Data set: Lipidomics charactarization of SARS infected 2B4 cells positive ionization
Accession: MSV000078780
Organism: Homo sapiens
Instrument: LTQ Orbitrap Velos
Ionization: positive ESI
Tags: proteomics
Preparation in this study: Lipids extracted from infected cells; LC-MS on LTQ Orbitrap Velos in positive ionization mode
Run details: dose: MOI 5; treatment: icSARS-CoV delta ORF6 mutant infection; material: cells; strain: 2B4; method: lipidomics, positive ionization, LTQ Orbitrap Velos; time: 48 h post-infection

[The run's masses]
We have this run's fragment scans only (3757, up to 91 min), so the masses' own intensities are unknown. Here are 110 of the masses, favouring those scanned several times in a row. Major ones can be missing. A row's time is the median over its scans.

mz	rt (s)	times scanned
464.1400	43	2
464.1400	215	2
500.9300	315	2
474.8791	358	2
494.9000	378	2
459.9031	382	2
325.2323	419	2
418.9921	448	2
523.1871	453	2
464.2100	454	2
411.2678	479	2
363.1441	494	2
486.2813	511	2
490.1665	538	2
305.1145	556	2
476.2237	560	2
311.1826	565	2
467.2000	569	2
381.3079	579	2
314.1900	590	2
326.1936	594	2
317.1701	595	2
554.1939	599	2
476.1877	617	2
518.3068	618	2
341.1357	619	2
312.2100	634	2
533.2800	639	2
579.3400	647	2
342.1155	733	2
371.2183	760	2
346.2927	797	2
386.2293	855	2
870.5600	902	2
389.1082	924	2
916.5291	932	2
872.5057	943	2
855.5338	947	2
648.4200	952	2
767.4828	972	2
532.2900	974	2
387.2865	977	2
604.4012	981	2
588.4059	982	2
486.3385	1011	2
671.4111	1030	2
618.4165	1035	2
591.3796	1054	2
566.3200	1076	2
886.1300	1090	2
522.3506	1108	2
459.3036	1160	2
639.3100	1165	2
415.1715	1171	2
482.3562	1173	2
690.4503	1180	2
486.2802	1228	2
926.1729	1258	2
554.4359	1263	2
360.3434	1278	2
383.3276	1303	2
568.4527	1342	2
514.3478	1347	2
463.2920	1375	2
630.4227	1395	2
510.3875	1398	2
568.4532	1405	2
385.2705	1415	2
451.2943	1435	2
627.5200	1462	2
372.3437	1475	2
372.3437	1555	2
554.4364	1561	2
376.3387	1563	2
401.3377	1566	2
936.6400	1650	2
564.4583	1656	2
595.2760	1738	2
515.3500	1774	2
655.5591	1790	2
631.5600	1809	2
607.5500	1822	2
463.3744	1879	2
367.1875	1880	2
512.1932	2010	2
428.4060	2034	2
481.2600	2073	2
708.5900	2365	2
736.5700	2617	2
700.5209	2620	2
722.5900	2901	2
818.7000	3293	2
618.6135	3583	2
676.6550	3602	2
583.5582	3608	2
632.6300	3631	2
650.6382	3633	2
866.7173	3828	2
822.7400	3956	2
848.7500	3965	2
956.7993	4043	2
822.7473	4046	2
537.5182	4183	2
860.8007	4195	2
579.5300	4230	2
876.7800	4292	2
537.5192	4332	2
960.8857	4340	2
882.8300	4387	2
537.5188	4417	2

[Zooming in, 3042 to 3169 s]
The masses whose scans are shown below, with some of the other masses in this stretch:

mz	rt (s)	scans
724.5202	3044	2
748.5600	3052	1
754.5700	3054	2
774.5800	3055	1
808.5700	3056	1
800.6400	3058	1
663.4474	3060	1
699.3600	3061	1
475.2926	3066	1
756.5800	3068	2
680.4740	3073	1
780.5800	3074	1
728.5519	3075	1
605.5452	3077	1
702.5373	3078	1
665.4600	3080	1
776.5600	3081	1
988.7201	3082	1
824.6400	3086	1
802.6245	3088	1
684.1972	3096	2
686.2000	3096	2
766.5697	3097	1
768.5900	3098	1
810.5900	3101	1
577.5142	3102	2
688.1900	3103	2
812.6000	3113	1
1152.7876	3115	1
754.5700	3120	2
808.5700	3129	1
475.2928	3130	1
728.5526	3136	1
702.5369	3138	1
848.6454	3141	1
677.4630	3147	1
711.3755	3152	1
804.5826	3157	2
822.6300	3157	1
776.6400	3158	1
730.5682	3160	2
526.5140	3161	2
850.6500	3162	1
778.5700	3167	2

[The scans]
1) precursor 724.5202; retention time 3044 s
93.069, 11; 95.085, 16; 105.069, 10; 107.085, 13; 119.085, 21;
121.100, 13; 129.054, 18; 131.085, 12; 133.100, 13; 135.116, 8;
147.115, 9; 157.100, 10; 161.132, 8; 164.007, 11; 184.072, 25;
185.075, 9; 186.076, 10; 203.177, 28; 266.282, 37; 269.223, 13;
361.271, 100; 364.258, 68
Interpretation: Ion formula C41H75NO7P+; adduct and structure open. Class: Glycerophospholipids.
Annotated peaks:
- 364.258 C18H39NO4P+
- 361.271 C23H37O3+
- 269.223 C20H29+
- 266.282 C18H36N+
- 203.177 C15H23+
- 184.072 C5H15NO4P+
- 161.132 C12H17+
- 157.100 C12H13+
- 147.115 C11H15+
- 135.116 C10H15+
- 133.100 C10H13+
- 131.085 C10H11+
- 129.054 C6H9O3+
- 121.100 C9H13+
- 119.085 C9H11+
- 107.085 C8H11+
- 105.069 C8H9+
- 95.085 C7H11+
- 93.069 C7H9+

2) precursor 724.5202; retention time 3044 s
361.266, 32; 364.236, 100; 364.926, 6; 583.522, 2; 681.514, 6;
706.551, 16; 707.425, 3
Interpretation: Ion formula C41H75NO7P+; adduct and structure open. This scan alone may not settle the call.
Annotated peaks:
- 681.514 C40H74O6P+ (HNCO lost)

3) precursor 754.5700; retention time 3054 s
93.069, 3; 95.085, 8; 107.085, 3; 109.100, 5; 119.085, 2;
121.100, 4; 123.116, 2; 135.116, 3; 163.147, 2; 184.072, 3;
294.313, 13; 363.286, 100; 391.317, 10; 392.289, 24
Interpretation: Ion formula C43H81NO7P+; adduct and structure open. Class: Glycerophospholipids.
Annotated peaks:
- 392.289 C20H43NO4P+
- 391.317 C25H43O3+
- 363.286 C23H39O3+
- 294.313 C20H40N+
- 109.100 C8H13+
- 95.085 C7H11+

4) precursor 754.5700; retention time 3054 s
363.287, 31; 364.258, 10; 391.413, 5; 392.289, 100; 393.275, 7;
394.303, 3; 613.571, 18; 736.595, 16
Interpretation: Tentative composition C43H81NO7P+.
Annotated peaks:
- 393.275 C27H37O2+
- 392.289 C20H43NO4P+
- 364.258 C18H39NO4P+
- 363.287 C23H39O3+

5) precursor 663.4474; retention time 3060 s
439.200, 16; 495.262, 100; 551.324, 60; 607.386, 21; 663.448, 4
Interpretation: Neutral formula C42H63O4P ([M+H]+); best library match Tris(2,4-di-tert-butylphenyl)phosphate, SMILES CC(C)(C)c1ccc(OP(=O)(Oc2ccc(C(C)(C)C)cc2C(C)(C)C)Oc2ccc(C(C)(C)C)cc2C(C)(C)C)c(C(C)(C)C)c1.
Annotated peaks:
- 663.448 C42H64O4P+ (precursor)
- 607.386 C38H56O4P+ (C4H8 lost)
- 551.324 C34H48O4P+ (C8H16 lost)
- 495.262 C30H40O4P+ (C12H24 lost)
- 439.200 C26H32O4P+

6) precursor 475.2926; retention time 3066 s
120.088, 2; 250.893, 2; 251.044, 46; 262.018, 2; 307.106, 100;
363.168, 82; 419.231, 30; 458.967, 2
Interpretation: Ion C28H44O4P+, likely [M+H]+ of C28H43O4P; structure open.
Annotated peaks:
- 419.231 C24H36O4P+ (C4H8 lost)
- 363.168 C20H28O4P+ (C8H16 lost)
- 307.106 C16H20O4P+ (C12H24 lost)
- 251.044 C12H12O4P+
Ranked candidates for C28H43O4P [M+H]+:
- bis(2,4-ditert-butylphenyl) hydrogen phosphate, CC(C)(C)c1ccc(OP(=O)(O)Oc2ccc(C(C)(C)C)cc2C(C)(C)C)c(C(C)(C)C)c1: 0.36
- not listed: 0.64

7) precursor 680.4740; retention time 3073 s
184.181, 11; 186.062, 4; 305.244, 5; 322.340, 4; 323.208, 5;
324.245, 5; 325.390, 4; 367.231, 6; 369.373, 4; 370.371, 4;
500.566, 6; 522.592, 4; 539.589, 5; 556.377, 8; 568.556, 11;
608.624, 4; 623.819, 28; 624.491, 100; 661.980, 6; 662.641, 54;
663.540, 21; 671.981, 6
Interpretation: Tentative composition C42H67NO4P+. This ion alone may not settle the call.

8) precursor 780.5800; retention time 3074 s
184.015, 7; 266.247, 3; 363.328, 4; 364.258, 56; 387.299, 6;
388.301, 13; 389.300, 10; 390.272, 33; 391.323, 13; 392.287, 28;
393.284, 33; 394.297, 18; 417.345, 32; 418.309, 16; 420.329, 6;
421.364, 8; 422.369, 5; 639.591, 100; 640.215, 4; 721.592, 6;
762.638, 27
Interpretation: Tentative composition C45H83NO7P+. This scan alone may not settle the call.
Annotated peaks:
- 421.364 C27H49O3+
- 417.345 C24H50O3P+
- 393.284 C23H39NO4+•
- 390.272 C20H41NO4P+
- 387.299 C22H44O3P+
- 364.258 C18H39NO4P+

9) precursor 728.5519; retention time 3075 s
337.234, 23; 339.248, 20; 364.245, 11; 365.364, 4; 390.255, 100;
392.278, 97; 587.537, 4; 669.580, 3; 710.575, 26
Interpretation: Ion formula C41H79NO7P+; adduct and structure open. This scan alone may not settle the call.

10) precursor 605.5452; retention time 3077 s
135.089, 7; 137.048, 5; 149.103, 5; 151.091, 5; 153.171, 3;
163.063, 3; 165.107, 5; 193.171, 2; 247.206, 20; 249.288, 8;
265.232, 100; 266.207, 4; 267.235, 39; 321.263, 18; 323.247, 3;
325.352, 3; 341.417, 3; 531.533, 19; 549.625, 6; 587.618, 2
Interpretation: Ion formula C39H73O4+; adduct and structure open. This scan alone may not settle the call.

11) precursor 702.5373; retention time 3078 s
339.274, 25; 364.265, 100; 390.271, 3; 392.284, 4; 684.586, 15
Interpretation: Tentative composition C39H77NO7P+. This scan alone may not settle the call.

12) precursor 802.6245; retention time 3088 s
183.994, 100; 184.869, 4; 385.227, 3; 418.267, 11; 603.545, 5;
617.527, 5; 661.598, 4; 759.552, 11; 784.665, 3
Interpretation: Tentative composition C45H89NO8P+. This scan alone may not settle the call.
Annotated peaks:
- 418.267 C21H41NO5P+

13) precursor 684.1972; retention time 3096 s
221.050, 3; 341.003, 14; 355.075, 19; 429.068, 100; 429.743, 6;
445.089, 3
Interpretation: Reads as siloxane background ion. This scan alone may not settle the call.

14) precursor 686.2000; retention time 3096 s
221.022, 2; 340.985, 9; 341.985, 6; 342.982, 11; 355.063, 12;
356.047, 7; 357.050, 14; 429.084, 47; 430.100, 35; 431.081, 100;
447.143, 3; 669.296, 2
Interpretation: Ranked ion formulas (unconfirmed): C31H37NNaO15+ 0.58. The first would be C31H37NO15 as [M+Na]+.

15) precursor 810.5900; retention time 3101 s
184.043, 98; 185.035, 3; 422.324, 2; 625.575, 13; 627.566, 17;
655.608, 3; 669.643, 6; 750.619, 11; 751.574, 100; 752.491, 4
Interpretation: Tentative composition C46H85NO8P+. This scan alone may not settle the call.
Annotated peaks:
- 627.566 C42H75O3+ (C4H10NO5P lost)

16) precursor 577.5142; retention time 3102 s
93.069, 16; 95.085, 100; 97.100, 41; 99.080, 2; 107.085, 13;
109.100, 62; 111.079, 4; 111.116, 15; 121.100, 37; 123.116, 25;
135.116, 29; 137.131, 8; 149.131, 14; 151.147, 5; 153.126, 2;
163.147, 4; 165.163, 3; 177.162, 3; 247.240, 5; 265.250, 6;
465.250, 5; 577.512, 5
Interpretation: Ion formula C37H69O4+; adduct and structure open. Class: Glycerolipids.
Annotated peaks:
- 577.512 C37H69O4+ (precursor)
- 265.250 C18H33O+
- 247.240 C18H31+
- 163.147 C12H19+
- 151.147 C11H19+
- 149.131 C11H17+
- 137.131 C10H17+
- 135.116 C10H15+
- 123.116 C9H15+
- 121.100 C9H13+
- 111.116 C8H15+
- 109.100 C8H13+
- 107.085 C8H11+
- 97.100 C7H13+
- 95.085 C7H11+
- 93.069 C7H9+

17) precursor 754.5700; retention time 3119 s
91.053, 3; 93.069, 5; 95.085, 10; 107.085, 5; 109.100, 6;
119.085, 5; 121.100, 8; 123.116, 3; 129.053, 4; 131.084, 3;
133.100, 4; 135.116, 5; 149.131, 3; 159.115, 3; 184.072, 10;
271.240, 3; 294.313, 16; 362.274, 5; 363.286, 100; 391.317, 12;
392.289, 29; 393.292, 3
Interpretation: Ion formula C43H81NO7P+; adduct and structure open. Class: Glycerophospholipids.
Annotated peaks:
- 392.289 C20H43NO4P+
- 391.317 C25H43O3+
- 363.286 C23H39O3+
- 294.313 C20H40N+
- 184.072 C5H15NO4P+
- 135.116 C10H15+
- 129.053 C6H9O3+
- 121.100 C9H13+
- 119.085 C9H11+
- 109.100 C8H13+
- 107.085 C8H11+
- 95.085 C7H11+
- 93.069 C7H9+

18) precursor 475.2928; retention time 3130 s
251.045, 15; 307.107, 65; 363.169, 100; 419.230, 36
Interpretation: Ion C28H44O4P+, likely [M+H]+ of C28H43O4P; structure open.
Annotated peaks:
- 419.230 C24H36O4P+ (C4H8 lost)
- 363.169 C20H28O4P+ (C8H16 lost)
- 307.107 C16H20O4P+ (C12H24 lost)
- 251.045 C12H12O4P+
Ranked candidates for C28H43O4P [M+H]+:
- bis(2,4-ditert-butylphenyl) hydrogen phosphate, CC(C)(C)c1ccc(OP(=O)(O)Oc2ccc(C(C)(C)C)cc2C(C)(C)C)c(C(C)(C)C)c1: 0.36
- not listed: 0.64

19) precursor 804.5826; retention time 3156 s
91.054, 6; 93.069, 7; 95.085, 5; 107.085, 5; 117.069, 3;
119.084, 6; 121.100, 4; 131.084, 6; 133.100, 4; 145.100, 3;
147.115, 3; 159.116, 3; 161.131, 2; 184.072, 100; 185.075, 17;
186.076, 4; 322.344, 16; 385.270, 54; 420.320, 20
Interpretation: Ion formula C47H83NO7P+; adduct and structure open. Class: Glycerophospholipids.
Annotated peaks:
- 420.320 C22H47NO4P+
- 322.344 C22H44N+
- 184.072 C5H15NO4P+
- 133.100 C10H13+
- 131.084 C10H11+
- 119.084 C9H11+
- 107.085 C8H11+
- 95.085 C7H11+
- 93.069 C7H9+
- 91.054 C7H7+

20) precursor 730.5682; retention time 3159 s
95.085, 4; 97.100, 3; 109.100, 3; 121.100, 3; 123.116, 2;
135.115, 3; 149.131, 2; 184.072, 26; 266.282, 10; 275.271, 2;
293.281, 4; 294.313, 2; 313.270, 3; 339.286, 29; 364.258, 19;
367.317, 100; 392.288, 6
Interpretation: Ion formula C41H81NO7P+; adduct and structure open.
Annotated peaks:
- 392.288 C20H43NO4P+
- 367.317 C23H43O3+
- 364.258 C18H39NO4P+
- 339.286 C21H39O3+
- 266.282 C18H36N+
- 184.072 C5H15NO4P+
- 95.085 C7H11+

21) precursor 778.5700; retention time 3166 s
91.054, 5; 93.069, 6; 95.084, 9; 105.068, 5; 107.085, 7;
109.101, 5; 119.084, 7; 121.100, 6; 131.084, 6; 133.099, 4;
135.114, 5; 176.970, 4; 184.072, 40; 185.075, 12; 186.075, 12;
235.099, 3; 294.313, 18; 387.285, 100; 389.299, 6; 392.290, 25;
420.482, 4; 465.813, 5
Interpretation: Ion formula C45H81NO7P+; adduct and structure open.
Annotated peaks:
- 387.285 C25H39O3+
- 294.313 C20H40N+
- 184.072 C5H15NO4P+
- 131.084 C10H11+
- 121.100 C9H13+
- 119.084 C9H11+
- 109.101 C8H13+
- 107.085 C8H11+
- 105.068 C8H9+
- 95.084 C7H11+
- 93.069 C7H9+
- 91.054 C7H7+

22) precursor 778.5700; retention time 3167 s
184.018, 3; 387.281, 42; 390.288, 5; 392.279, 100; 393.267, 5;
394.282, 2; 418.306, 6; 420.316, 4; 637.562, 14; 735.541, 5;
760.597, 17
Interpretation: Ion formula C45H81NO7P+; adduct and structure open.
Annotated peaks:
- 637.562 C40H78O3P+ (C5H3NO4 lost)

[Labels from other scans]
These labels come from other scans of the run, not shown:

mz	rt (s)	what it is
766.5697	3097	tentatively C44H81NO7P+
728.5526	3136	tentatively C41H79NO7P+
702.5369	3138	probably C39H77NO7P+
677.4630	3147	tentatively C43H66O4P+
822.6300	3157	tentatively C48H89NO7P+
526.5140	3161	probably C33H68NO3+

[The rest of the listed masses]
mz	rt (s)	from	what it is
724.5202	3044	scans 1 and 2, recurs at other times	C41H75NO7P+ (perhaps background, or a peak's tail)
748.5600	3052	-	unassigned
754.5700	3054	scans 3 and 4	C43H81NO7P+
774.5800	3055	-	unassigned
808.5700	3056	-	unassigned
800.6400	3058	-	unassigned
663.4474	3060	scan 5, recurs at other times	putatively Tris(2,4-di-tert-butylphenyl)phosphate, C42H63O4P [M+H]+, usually a lab contaminant (perhaps background, or a peak's tail)
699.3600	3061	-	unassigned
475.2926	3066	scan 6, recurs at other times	probably C28H43O4P [M+H]+ (perhaps background, or a peak's tail)
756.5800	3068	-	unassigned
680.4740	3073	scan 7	tentatively C42H67NO4P+
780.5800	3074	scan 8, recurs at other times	tentatively C45H83NO7P+ (perhaps background, or a peak's tail)
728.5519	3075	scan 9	probably C41H79NO7P+
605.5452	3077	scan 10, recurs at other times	probably C39H73O4+ (perhaps background, or a peak's tail)
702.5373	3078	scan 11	tentatively C39H77NO7P+
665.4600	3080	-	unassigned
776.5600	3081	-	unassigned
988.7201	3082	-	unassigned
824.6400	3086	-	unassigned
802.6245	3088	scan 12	tentatively C45H89NO8P+
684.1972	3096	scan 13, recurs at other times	probably a siloxane background ion (perhaps background, or a peak's tail)
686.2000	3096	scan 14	unassigned
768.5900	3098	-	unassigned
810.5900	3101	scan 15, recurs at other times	tentatively C46H85NO8P+ (perhaps background, or a peak's tail)
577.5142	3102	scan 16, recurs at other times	C37H69O4+ (perhaps background, or a peak's tail)
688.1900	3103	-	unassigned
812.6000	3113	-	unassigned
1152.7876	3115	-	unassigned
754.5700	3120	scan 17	C43H81NO7P+
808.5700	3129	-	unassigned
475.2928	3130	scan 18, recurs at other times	probably C28H43O4P [M+H]+ (perhaps background, or a peak's tail)
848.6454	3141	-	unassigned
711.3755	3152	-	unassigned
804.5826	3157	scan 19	C47H83NO7P+
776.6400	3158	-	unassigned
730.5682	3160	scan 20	C41H81NO7P+
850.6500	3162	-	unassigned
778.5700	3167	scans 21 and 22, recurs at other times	C45H81NO7P+ (perhaps background, or a peak's tail)